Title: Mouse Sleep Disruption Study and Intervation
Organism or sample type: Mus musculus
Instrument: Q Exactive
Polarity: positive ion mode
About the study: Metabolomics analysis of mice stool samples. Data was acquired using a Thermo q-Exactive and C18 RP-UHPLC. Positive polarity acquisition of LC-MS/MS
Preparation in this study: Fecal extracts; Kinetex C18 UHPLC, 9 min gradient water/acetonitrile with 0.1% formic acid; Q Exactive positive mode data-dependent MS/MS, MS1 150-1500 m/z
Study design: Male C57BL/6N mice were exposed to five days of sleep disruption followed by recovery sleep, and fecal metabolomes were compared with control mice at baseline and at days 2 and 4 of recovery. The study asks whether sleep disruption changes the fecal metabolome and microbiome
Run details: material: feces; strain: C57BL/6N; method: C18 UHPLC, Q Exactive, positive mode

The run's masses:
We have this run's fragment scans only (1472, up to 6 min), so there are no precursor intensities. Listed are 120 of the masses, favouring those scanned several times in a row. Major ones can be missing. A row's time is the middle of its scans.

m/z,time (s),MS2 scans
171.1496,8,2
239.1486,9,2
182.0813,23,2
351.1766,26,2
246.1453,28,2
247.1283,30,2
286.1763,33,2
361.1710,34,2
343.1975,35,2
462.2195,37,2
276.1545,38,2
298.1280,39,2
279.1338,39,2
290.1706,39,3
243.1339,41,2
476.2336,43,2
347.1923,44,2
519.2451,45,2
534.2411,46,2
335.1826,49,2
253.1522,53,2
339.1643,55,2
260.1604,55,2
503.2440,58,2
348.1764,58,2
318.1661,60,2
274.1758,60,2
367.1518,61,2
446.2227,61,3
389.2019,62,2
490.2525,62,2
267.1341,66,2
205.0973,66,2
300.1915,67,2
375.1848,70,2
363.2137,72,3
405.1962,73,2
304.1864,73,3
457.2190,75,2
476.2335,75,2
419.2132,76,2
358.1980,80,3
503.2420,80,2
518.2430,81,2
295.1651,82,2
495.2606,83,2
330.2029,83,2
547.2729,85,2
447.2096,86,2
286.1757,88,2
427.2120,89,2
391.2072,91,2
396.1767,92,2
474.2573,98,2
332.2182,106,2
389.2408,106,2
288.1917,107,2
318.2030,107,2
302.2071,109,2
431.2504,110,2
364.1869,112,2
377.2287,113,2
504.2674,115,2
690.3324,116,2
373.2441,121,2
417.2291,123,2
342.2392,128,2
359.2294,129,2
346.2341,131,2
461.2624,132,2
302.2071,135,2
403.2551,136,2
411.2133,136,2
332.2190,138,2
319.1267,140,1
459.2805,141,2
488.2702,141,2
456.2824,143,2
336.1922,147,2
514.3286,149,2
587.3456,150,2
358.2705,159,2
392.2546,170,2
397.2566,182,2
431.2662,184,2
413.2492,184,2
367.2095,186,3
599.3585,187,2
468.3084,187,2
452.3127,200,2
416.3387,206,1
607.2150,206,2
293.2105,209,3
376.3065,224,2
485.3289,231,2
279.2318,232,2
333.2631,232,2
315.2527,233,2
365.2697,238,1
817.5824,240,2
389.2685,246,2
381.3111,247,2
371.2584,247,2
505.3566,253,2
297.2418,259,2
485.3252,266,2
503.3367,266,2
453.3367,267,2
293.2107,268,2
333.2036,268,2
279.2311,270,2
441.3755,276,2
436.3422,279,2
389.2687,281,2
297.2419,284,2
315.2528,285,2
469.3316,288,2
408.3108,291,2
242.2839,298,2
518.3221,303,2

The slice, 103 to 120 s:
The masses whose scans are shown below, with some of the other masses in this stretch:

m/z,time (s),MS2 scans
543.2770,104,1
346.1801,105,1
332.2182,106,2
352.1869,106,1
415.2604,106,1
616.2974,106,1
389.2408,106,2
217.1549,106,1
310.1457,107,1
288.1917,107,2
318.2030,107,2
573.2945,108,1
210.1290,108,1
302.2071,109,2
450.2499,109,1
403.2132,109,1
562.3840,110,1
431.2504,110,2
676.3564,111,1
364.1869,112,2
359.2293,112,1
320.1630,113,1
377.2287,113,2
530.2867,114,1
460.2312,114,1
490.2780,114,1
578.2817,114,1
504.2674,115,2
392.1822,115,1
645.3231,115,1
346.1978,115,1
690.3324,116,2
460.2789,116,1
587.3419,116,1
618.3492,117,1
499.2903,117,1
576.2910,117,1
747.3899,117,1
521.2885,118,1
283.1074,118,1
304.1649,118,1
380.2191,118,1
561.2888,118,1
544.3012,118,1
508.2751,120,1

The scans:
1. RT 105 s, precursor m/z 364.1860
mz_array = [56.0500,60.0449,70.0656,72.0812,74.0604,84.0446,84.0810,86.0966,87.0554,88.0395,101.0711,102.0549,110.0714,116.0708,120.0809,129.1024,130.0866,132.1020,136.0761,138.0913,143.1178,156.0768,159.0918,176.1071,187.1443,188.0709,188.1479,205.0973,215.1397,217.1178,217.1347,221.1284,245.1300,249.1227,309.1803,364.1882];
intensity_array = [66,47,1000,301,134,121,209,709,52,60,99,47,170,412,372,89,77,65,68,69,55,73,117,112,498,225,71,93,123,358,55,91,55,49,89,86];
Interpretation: Ion formula probably C16H27N3NaO5+. Another ion of the same compound would help confirm this.
Peak assignments:
56.0500 C3H6N+
60.0449 C2H6NO+
70.0656 C4H8N+
72.0812 C4H10N+
74.0604 C3H8NO+
84.0446 C4H6NO+
84.0810 C5H10N+
86.0966 C5H12N+
87.0554 C3H7N2O+
88.0395 C3H6NO2+
101.0711 C4H9N2O+
102.0549 C4H8NO2+
110.0714 C5H8N3+
116.0708 C5H10NO2+
129.1024 C6H13N2O+
130.0866 C6H12NO2+
132.1020 C6H14NO2+
136.0761 C8H10NO+
138.0913 C8H12NO+
143.1178 C7H15N2O+
156.0768 C6H10N3O2+
159.0918 C10H11N2+
176.1071 C11H14NO+ (C5H13N2NaO4 lost)
187.1443 C9H19N2O2+ (C7H8NNaO3 lost)
188.0709 C11H10NO2+
205.0973 C11H13N2O2+
217.1178 C9H17N2O4+ (C7H10NNaO lost)
217.1347 C13H17N2O+
221.1284 C12H17N2O2+ (C4H10NNaO3 lost)
245.1300 C14H17N2O2+
364.1882 C16H27N3NaO5+ (precursor)

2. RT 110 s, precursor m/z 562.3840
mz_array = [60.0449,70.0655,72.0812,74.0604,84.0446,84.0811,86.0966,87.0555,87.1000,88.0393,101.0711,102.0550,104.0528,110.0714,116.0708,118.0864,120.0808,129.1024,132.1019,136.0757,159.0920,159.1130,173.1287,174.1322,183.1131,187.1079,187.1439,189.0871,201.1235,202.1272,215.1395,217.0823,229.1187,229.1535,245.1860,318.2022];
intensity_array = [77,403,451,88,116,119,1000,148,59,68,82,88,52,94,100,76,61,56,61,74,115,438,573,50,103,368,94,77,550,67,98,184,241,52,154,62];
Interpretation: Tentative formulas, best first: C31H52N3O6+, score 0.19. By mass alone: 159.0920 C10H11N2+, 118.0864 C5H12NO2+, 116.0708 C5H10NO2+, 102.0550 C4H8NO2+, 101.0711 C4H9N2O+, 88.0393 C3H6NO2+, 87.0555 C3H7N2O+, 86.0966 C5H12N+, 84.0811 C5H10N+, 84.0446 C4H6NO+, 74.0604 C3H8NO+, 72.0812 C4H10N+, 70.0655 C4H8N+, 60.0449 C2H6NO+. Often a marker: 86.0966 (leucine or isoleucine immonium), 70.0655 (proline immonium); isomers are possible.

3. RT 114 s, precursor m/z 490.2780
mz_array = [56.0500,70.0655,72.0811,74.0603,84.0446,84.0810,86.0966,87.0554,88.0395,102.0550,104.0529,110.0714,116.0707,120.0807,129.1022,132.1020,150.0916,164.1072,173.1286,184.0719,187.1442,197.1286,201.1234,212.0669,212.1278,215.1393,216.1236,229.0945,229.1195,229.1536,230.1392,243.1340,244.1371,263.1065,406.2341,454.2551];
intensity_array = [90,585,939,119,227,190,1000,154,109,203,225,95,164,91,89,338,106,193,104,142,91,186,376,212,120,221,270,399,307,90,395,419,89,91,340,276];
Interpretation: By mass alone: 116.0707 C5H10NO2+, 102.0550 C4H8NO2+, 88.0395 C3H6NO2+, 87.0554 C3H7N2O+, 86.0966 C5H12N+, 84.0810 C5H10N+, 84.0446 C4H6NO+, 74.0603 C3H8NO+, 72.0811 C4H10N+, 70.0655 C4H8N+, 56.0500 C3H6N+. Often a marker: 84.0810 (lysine or pipecolate immonium), 84.0446 (glutamate or glutamine fragment), 70.0655 (proline immonium); isomers are possible.

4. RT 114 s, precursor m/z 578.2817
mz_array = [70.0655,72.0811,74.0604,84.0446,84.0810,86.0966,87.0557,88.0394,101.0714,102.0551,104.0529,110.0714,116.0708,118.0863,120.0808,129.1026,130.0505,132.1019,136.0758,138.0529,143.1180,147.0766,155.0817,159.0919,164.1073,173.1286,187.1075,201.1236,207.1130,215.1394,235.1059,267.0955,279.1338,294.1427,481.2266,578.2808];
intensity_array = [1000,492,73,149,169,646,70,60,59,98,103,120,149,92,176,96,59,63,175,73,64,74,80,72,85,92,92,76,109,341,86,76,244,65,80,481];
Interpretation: Likely formula C25H41N5O9 ([M+Na]+, ion C25H41N5NaO9+). This scan alone may not settle the call.
Peak assignments:
70.0655 C4H8N+
72.0811 C4H10N+
74.0604 C3H8NO+
84.0446 C4H6NO+
84.0810 C5H10N+
86.0966 C5H12N+
87.0557 C3H7N2O+
88.0394 C3H6NO2+
101.0714 C4H9N2O+
102.0551 C4H8NO2+
110.0714 C5H8N3+
116.0708 C5H10NO2+
118.0863 C5H12NO2+
129.1026 C6H13N2O+
130.0505 C5H8NO3+
132.1019 C6H14NO2+
136.0758 C8H10NO+
138.0529 C5H9NNaO2+
143.1180 C7H15N2O+
147.0766 C5H11N2O3+
155.0817 C7H11N2O2+
159.0919 C10H11N2+
164.1073 C10H14NO+
173.1286 C8H17N2O2+
187.1075 C8H15N2O3+
201.1236 C9H17N2O3+
207.1130 C11H15N2O2+
215.1394 C10H19N2O3+
235.1059 C10H16N2NaO3+
267.0955 C10H16N2NaO5+
279.1338 C14H19N2O4+
481.2266 C20H34N4NaO8+ (C5H7NO lost)
578.2808 C25H41N5NaO9+ (precursor)

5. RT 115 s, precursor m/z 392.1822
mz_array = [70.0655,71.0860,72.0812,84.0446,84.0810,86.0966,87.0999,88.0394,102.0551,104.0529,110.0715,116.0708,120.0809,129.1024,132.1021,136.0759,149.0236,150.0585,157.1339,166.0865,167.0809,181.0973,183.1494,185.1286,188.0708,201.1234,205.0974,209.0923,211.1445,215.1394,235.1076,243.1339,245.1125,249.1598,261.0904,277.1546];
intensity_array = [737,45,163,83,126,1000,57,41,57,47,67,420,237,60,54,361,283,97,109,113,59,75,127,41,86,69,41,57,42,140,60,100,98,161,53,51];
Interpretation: Ion formula probably C16H30N3O6S+.
Peak assignments:
70.0655 C4H8N+
71.0860 C5H11+
72.0812 C4H10N+
84.0446 C4H6NO+
84.0810 C5H10N+
86.0966 C5H12N+
88.0394 C3H6NO2+
102.0551 C4H8NO2+
104.0529 C4H10NS+
110.0715 C5H8N3+
116.0708 C5H10NO2+
129.1024 C6H13N2O+
132.1021 C6H14NO2+
136.0759 C8H10NO+
149.0236 C8H5O3+
150.0585 C5H12NO2S+
157.1339 C8H17N2O+
166.0865 C9H12NO2+
167.0809 C8H11N2O2+
181.0973 C9H13N2O2+
183.1494 C10H19N2O+
185.1286 C9H17N2O2+
188.0708 C11H10NO2+
201.1234 C9H17N2O3+ (C7H13NO3S lost)
205.0974 C11H13N2O2+
209.0923 C10H13N2O3+
211.1445 C11H19N2O2+ (C5H11NO4S lost)
215.1394 C10H19N2O3+ (C6H11NO3S lost)
243.1339 C11H19N2O4+ (C5H11NO2S lost)
249.1598 C14H21N2O2+
261.0904 C10H17N2O4S+ (C6H13NO2 lost)
277.1546 C15H21N2O3+

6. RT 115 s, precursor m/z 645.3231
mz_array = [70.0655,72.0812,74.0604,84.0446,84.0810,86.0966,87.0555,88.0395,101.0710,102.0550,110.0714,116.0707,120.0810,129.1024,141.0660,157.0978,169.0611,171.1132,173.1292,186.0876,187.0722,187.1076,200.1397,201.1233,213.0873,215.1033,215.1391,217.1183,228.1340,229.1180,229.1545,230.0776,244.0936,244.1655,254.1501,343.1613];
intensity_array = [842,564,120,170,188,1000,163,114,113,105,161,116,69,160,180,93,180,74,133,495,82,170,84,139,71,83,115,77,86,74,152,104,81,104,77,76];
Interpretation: By mass alone: 141.0660 C6H9N2O2+, 116.0707 C5H10NO2+, 102.0550 C4H8NO2+, 101.0710 C4H9N2O+, 88.0395 C3H6NO2+, 87.0555 C3H7N2O+, 86.0966 C5H12N+, 84.0810 C5H10N+, 84.0446 C4H6NO+, 74.0604 C3H8NO+, 72.0812 C4H10N+, 70.0655 C4H8N+. Often a marker: 86.0966 (leucine or isoleucine immonium), 84.0810 (lysine or pipecolate immonium), 84.0446 (glutamate or glutamine fragment); isomers are possible.

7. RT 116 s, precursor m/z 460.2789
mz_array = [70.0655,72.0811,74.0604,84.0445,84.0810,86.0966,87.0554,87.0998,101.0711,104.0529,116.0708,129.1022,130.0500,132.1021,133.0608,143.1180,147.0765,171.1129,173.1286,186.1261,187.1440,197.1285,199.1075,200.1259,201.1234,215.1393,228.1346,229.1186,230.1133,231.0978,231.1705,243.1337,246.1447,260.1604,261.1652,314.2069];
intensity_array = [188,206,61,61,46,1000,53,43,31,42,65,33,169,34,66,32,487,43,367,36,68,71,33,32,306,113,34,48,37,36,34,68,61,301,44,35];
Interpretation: Likely formula C20H37N5O7 ([M+H]+, ion C20H38N5O7+). This scan alone may not settle the call.
Peak assignments:
70.0655 C4H8N+
72.0811 C4H10N+
74.0604 C3H8NO+
84.0445 C4H6NO+
84.0810 C5H10N+
86.0966 C5H12N+
87.0554 C3H7N2O+
116.0708 C5H10NO2+
130.0500 C5H8NO3+
133.0608 C4H9N2O3+
147.0765 C5H11N2O3+
171.1129 C8H15N2O2+
173.1286 C8H17N2O2+
187.1440 C9H19N2O2+
197.1285 C10H17N2O2+
201.1234 C9H17N2O3+
215.1393 C10H19N2O3+
229.1186 C10H17N2O4+
243.1337 C11H19N2O4+
246.1447 C10H20N3O4+
260.1604 C11H22N3O4+

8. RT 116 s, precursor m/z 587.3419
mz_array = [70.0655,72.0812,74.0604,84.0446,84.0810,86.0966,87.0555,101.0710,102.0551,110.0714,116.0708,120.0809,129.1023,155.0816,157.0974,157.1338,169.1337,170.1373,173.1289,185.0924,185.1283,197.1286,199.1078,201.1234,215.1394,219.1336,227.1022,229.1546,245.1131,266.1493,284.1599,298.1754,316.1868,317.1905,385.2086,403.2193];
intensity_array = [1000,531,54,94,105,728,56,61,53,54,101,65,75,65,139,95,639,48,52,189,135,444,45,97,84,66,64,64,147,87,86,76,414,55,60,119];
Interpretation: Likely formula C26H46N6O9 ([M+H]+, ion C26H47N6O9+). Likely class: Polypeptides.
Peak assignments:
70.0655 C4H8N+
72.0812 C4H10N+
74.0604 C3H8NO+
84.0446 C4H6NO+
84.0810 C5H10N+
86.0966 C5H12N+
87.0555 C3H7N2O+
101.0710 C4H9N2O+
102.0551 C4H8NO2+
110.0714 C5H8N3+
116.0708 C5H10NO2+
129.1023 C6H13N2O+
155.0816 C7H11N2O2+
157.0974 C7H13N2O2+
157.1338 C8H17N2O+
169.1337 C9H17N2O+
173.1289 C8H17N2O2+
185.0924 C8H13N2O3+
185.1283 C9H17N2O2+
197.1286 C10H17N2O2+
199.1078 C9H15N2O3+
201.1234 C9H17N2O3+
215.1394 C10H19N2O3+
219.1336 C9H19N2O4+
227.1022 C10H15N2O4+
229.1546 C11H21N2O3+
245.1131 C10H17N2O5+
266.1493 C13H20N3O3+
284.1599 C13H22N3O4+
298.1754 C14H24N3O4+
316.1868 C14H26N3O5+
385.2086 C17H29N4O6+
403.2193 C17H31N4O7+ (C9H16N2O2 lost)

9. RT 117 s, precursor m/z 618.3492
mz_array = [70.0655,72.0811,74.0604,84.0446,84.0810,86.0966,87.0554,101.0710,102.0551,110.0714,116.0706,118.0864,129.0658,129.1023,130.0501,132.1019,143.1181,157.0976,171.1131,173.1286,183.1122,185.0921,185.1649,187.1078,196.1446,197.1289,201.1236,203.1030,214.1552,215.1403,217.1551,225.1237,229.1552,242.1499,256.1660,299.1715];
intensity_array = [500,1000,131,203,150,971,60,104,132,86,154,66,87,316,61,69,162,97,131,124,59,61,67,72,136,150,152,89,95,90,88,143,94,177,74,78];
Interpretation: By mass alone: 130.0501 C5H8NO3+, 129.0658 C5H9N2O2+, 118.0864 C5H12NO2+, 116.0706 C5H10NO2+, 102.0551 C4H8NO2+, 101.0710 C4H9N2O+, 87.0554 C3H7N2O+, 86.0966 C5H12N+, 84.0810 C5H10N+, 84.0446 C4H6NO+, 74.0604 C3H8NO+, 72.0811 C4H10N+, 70.0655 C4H8N+. Often a marker: 86.0966 (leucine or isoleucine immonium), 84.0446 (glutamate or glutamine fragment), 70.0655 (proline immonium); isomers are possible.

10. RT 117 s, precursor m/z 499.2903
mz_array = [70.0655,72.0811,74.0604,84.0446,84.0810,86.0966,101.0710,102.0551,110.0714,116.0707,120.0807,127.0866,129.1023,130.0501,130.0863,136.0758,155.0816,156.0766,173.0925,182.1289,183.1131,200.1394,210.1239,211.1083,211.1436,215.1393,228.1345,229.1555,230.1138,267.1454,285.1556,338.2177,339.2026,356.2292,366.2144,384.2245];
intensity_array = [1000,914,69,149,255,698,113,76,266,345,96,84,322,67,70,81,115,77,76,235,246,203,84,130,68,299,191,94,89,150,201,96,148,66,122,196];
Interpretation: Likely formula C22H38N6O7 ([M+H]+, ion C22H39N6O7+).
Chance of each structure for C22H38N6O7 [M+H]+:
CC(C)C(NC(=O)C(N)CCC(N)=O)C(=O)NCC(=O)NC(C(=O)N1CCCC1C(=O)O)C(C)C (in silico): 0.11
none of these: 0.89
Peak assignments:
70.0655 C4H8N+
72.0811 C4H10N+
74.0604 C3H8NO+
84.0446 C4H6NO+
84.0810 C5H10N+
86.0966 C5H12N+
101.0710 C4H9N2O+
102.0551 C4H8NO2+
110.0714 C5H8N3+
116.0707 C5H10NO2+
127.0866 C6H11N2O+
129.1023 C6H13N2O+
130.0501 C5H8NO3+
130.0863 C6H12NO2+
136.0758 C8H10NO+
155.0816 C7H11N2O2+
156.0766 C6H10N3O2+
173.0925 C7H13N2O3+
182.1289 C9H16N3O+
183.1131 C9H15N2O2+
200.1394 C9H18N3O2+
210.1239 C10H16N3O2+
211.1083 C10H15N2O3+
211.1436 C11H19N2O2+
215.1393 C10H19N2O3+
228.1345 C10H18N3O3+
229.1555 C11H21N2O3+
230.1138 C9H16N3O4+
285.1556 C12H21N4O4+
339.2026 C16H27N4O4+ (C6H12N2O3 lost)
356.2292 C16H30N5O4+ (C6H9NO3 lost)
366.2144 C17H28N5O4+ (C5H11NO3 lost)
384.2245 C17H30N5O5+ (C5H9NO2 lost)

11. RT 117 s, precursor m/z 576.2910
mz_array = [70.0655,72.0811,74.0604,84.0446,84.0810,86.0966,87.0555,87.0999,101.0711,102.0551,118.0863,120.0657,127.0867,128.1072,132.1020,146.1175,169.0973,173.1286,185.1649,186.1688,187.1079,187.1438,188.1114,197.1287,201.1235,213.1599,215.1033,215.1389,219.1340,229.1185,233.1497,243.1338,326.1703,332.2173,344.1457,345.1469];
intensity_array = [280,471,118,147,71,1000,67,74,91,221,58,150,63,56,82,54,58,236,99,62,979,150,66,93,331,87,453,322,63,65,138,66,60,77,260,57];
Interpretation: Likely formula C24H41N5O11 ([M+H]+, ion C24H42N5O11+). This scan alone may not settle the call.
Peak assignments:
70.0655 C4H8N+
72.0811 C4H10N+
74.0604 C3H8NO+
84.0446 C4H6NO+
84.0810 C5H10N+
86.0966 C5H12N+
87.0555 C3H7N2O+
101.0711 C4H9N2O+
102.0551 C4H8NO2+
118.0863 C5H12NO2+
127.0867 C6H11N2O+
128.1072 C7H14NO+
132.1020 C6H14NO2+
146.1175 C7H16NO2+
169.0973 C8H13N2O2+
173.1286 C8H17N2O2+
185.1649 C10H21N2O+
187.1079 C8H15N2O3+
187.1438 C9H19N2O2+
197.1287 C10H17N2O2+
201.1235 C9H17N2O3+
213.1599 C11H21N2O2+
215.1033 C9H15N2O4+
215.1389 C10H19N2O3+
219.1340 C9H19N2O4+
229.1185 C10H17N2O4+
233.1497 C10H21N2O4+
243.1338 C11H19N2O4+
326.1703 C15H24N3O5+
332.2173 C15H30N3O5+
344.1457 C14H22N3O7+

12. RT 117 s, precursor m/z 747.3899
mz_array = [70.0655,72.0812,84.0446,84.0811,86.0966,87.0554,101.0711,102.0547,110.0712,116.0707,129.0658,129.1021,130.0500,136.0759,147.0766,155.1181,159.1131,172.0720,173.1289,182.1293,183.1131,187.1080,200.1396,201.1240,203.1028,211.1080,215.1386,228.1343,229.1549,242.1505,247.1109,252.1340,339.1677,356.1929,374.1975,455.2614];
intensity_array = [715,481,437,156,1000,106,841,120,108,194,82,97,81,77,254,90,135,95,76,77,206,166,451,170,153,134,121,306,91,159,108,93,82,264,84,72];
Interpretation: The ion is best explained as C30H59N4O17+.
Peak assignments:
70.0655 C4H8N+
72.0812 C4H10N+
84.0446 C4H6NO+
84.0811 C5H10N+
86.0966 C5H12N+
87.0554 C3H7N2O+
101.0711 C4H9N2O+
102.0547 C4H8NO2+
110.0712 C5H8N3+
116.0707 C5H10NO2+
129.0658 C5H9N2O2+
129.1021 C6H13N2O+
130.0500 C5H8NO3+
136.0759 C8H10NO+
147.0766 C5H11N2O3+
155.1181 C8H15N2O+
159.1131 C7H15N2O2+
172.0720 C6H10N3O3+
173.1289 C8H17N2O2+
182.1293 C9H16N3O+
183.1131 C9H15N2O2+
187.1080 C8H15N2O3+
200.1396 C9H18N3O2+
201.1240 C9H17N2O3+
203.1028 C8H15N2O4+
211.1080 C10H15N2O3+
215.1386 C10H19N2O3+
228.1343 C10H18N3O3+
229.1549 C11H21N2O3+
242.1505 C11H20N3O3+
252.1340 C12H18N3O3+
339.1677 C15H23N4O5+
356.1929 C14H30NO9+
374.1975 C21H28NO5+
455.2614 C19H39N2O10+

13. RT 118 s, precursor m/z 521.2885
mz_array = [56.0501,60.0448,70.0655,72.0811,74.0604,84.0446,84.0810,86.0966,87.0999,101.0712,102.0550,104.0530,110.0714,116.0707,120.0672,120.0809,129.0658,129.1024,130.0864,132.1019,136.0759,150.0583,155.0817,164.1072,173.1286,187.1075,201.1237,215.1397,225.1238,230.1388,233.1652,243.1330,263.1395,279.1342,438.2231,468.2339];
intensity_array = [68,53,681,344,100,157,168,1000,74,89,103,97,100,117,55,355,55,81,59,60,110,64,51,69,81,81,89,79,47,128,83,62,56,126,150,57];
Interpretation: By mass alone: 129.0658 C5H9N2O2+, 116.0707 C5H10NO2+, 102.0550 C4H8NO2+, 101.0712 C4H9N2O+, 86.0966 C5H12N+, 84.0810 C5H10N+, 84.0446 C4H6NO+, 74.0604 C3H8NO+, 72.0811 C4H10N+, 70.0655 C4H8N+, 60.0448 C2H6NO+, 56.0501 C3H6N+. Often a marker: 86.0966 (leucine or isoleucine immonium), 84.0810 (lysine or pipecolate immonium), 84.0446 (glutamate or glutamine fragment); isomers are possible.

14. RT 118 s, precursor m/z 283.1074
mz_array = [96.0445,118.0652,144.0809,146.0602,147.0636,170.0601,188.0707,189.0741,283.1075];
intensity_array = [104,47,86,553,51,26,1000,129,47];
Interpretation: Ion formula probably C16H15N2O3+. This scan alone may not settle the call.
Chance of each structure for C16H15N2O3 [M]+:
O=C(O)C(Cc1c[nH]c2ccccc12)[n+]1cccc(O)c1 (in silico): 0.18
none of these: 0.82
Peak assignments:
96.0445 C5H6NO+ (C11H9NO2 lost)
118.0652 C8H8N+ (C8H7NO3 lost)
144.0809 C10H10N+ (C6H5NO3 lost)
146.0602 C9H8NO+ (C7H7NO2 lost)
188.0707 C11H10NO2+ (C5H5NO lost)
283.1075 C16H15N2O3+ (precursor)

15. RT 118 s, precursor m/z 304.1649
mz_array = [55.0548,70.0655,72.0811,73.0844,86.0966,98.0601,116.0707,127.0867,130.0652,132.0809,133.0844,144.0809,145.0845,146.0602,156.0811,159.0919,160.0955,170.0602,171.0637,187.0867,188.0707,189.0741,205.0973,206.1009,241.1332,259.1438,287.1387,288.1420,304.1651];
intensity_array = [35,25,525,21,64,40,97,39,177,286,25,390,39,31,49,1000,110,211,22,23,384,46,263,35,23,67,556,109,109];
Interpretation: [M+H]+ of C16H21N3O3; probably Val-trp, CC(C)C(N)C(=O)NC(Cc1c[nH]c2ccccc12)C(=O)O or a near isomer. Likely class: Carboxylic acids and derivatives.
Peak assignments:
72.0811 C4H10N+
86.0966 C5H12N+
116.0707 C5H10NO2+ (C11H12N2O lost)
130.0652 C9H8N+ (C7H14N2O3 lost)
132.0809 C9H10N+ (C7H12N2O3 lost)
144.0809 C10H10N+ (C6H12N2O3 lost)
156.0811 C11H10N+ (C5H12N2O3 lost)
159.0919 C10H11N2+ (C6H11NO3 lost)
170.0602 C11H8NO+ (C5H14N2O2 lost)
188.0707 C11H10NO2+ (C5H12N2O lost)
205.0973 C11H13N2O2+ (C5H9NO lost)
259.1438 C15H19N2O2+ (CH3NO lost)
287.1387 C16H19N2O3+ (NH3 lost)
304.1651 C16H22N3O3+ (precursor)

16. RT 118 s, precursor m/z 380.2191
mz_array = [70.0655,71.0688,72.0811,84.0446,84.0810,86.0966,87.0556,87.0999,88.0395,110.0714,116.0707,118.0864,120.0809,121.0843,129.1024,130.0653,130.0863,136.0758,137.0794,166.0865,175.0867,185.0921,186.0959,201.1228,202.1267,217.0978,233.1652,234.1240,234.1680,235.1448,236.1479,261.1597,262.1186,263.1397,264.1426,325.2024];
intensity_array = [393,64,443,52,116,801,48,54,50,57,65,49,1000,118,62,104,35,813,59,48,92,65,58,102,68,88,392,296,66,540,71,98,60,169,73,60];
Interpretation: Tentatively Tyr-Val-Val, CC(C)C(NC(=O)C(NC(=O)C(N)Cc1ccc(O)cc1)C(C)C)C(=O)O or a related isomer (C19H29N3O5, [M+H]+).
Chance of each structure for C19H29N3O5 [M+H]+:
Tyr-Val-Val, CC(C)C(NC(=O)C(NC(=O)C(N)Cc1ccc(O)cc1)C(C)C)C(=O)O: 0.35
none of these: 0.65
Peak assignments:
70.0655 C4H8N+
72.0811 C4H10N+
84.0446 C4H6NO+
84.0810 C5H10N+
86.0966 C5H12N+
87.0556 C3H7N2O+
88.0395 C3H6NO2+
110.0714 C5H8N3+
116.0707 C5H10NO2+
118.0864 C5H12NO2+
129.1024 C6H13N2O+
130.0653 C9H8N+
136.0758 C8H10NO+
166.0865 C9H12NO2+
175.0867 C10H11N2O+
185.0921 C8H13N2O3+ (C11H17NO2 lost)
201.1228 C9H17N2O3+ (C10H13NO2 lost)
217.0978 C12H13N2O2+ (C7H17NO3 lost)
233.1652 C14H21N2O+ (C5H9NO4 lost)
234.1240 C12H16N3O2+ (C7H14O3 lost)
235.1448 C13H19N2O2+ (C6H11NO3 lost)
261.1597 C15H21N2O2+ (C4H9NO3 lost)
262.1186 C13H16N3O3+ (C6H14O2 lost)
263.1397 C14H19N2O3+ (C5H11NO2 lost)
325.2024 C18H29O5+ (CHN3 lost)

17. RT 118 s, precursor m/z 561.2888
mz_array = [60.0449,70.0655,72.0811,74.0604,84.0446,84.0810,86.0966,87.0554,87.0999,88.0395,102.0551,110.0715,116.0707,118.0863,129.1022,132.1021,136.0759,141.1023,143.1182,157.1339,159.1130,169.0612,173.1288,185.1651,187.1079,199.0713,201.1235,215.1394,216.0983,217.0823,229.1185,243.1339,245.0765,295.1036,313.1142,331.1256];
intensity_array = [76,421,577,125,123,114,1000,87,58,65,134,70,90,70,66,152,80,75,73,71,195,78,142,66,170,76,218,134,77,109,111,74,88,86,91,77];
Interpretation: Likely formula C23H40N6O10 ([M+H]+, ion C23H41N6O10+). This scan alone may not settle the call.
Peak assignments:
60.0449 C2H6NO+
70.0655 C4H8N+
72.0811 C4H10N+
74.0604 C3H8NO+
84.0446 C4H6NO+
84.0810 C5H10N+
86.0966 C5H12N+
87.0554 C3H7N2O+
88.0395 C3H6NO2+
102.0551 C4H8NO2+
110.0715 C5H8N3+
116.0707 C5H10NO2+
118.0863 C5H12NO2+
129.1022 C6H13N2O+
132.1021 C6H14NO2+
136.0759 C8H10NO+
141.1023 C7H13N2O+
143.1182 C7H15N2O+
157.1339 C8H17N2O+
159.1130 C7H15N2O2+
169.0612 C7H9N2O3+
173.1288 C8H17N2O2+
185.1651 C10H21N2O+
187.1079 C8H15N2O3+
199.0713 C8H11N2O4+
201.1235 C9H17N2O3+
215.1394 C10H19N2O3+
216.0983 C8H14N3O4+
243.1339 C11H19N2O4+
245.0765 C9H13N2O6+
331.1256 C12H19N4O7+

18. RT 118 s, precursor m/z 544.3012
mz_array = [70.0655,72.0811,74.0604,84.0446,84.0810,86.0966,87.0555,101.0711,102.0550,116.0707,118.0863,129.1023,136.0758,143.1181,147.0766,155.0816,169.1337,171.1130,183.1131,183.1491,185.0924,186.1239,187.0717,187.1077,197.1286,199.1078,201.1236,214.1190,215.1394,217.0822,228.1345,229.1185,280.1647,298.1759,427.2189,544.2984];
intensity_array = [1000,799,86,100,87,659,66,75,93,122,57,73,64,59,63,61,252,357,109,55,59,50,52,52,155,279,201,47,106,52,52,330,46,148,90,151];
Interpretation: Ion formula probably C24H42N5O9+. This scan alone may not settle the call.
Peak assignments:
70.0655 C4H8N+
72.0811 C4H10N+
74.0604 C3H8NO+
84.0446 C4H6NO+
84.0810 C5H10N+
86.0966 C5H12N+
87.0555 C3H7N2O+
101.0711 C4H9N2O+
102.0550 C4H8NO2+
116.0707 C5H10NO2+
118.0863 C5H12NO2+
129.1023 C6H13N2O+
136.0758 C8H10NO+
143.1181 C7H15N2O+
147.0766 C5H11N2O3+
155.0816 C7H11N2O2+
169.1337 C9H17N2O+
171.1130 C8H15N2O2+
183.1131 C9H15N2O2+
183.1491 C10H19N2O+
185.0924 C8H13N2O3+
186.1239 C8H16N3O2+
187.0717 C7H11N2O4+
187.1077 C8H15N2O3+
197.1286 C10H17N2O2+
199.1078 C9H15N2O3+
201.1236 C9H17N2O3+
214.1190 C9H16N3O3+
215.1394 C10H19N2O3+
217.0822 C8H13N2O5+
228.1345 C10H18N3O3+
229.1185 C10H17N2O4+
280.1647 C14H22N3O3+
298.1759 C14H24N3O4+
427.2189 C19H31N4O7+ (C5H11NO2 lost)
544.2984 C24H42N5O9+ (precursor)

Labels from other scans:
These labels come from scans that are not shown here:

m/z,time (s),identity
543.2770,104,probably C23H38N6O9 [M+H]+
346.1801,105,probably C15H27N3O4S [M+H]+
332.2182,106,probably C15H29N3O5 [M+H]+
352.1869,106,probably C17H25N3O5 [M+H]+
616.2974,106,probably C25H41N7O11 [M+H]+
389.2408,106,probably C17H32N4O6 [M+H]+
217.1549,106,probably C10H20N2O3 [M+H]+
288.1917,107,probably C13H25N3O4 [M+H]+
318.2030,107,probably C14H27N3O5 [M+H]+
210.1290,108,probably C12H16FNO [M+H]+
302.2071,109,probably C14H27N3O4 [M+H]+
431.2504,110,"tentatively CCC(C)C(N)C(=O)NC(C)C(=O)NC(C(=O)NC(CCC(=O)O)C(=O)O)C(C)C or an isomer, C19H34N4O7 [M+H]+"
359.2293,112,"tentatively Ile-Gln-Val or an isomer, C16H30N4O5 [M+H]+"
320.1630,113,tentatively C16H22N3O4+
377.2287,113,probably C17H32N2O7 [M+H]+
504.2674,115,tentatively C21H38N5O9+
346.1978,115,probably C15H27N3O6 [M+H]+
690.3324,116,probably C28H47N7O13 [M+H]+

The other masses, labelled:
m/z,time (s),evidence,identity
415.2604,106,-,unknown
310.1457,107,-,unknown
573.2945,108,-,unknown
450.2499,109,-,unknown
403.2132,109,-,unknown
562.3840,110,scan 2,unknown
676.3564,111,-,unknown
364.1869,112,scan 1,tentatively C16H27N3NaO5+
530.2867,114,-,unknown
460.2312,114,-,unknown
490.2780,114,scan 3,unknown
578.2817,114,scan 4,probably C25H41N5O9 [M+Na]+
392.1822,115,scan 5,tentatively C16H30N3O6S+
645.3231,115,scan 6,unknown
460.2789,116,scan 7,probably C20H37N5O7 [M+H]+
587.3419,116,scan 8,probably C26H46N6O9 [M+H]+
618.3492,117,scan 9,unknown
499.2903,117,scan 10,probably C22H38N6O7 [M+H]+
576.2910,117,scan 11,probably C24H41N5O11 [M+H]+
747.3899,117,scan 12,C30H59N4O17+
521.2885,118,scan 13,unknown
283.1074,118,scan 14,tentatively C16H15N2O3+
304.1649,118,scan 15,"likely Val-trp or an isomer, C16H21N3O3 [M+H]+"
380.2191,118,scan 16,"tentatively Tyr-Val-Val or an isomer, C19H29N3O5 [M+H]+"
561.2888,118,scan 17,probably C23H40N6O10 [M+H]+
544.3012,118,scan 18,tentatively C24H42N5O9+
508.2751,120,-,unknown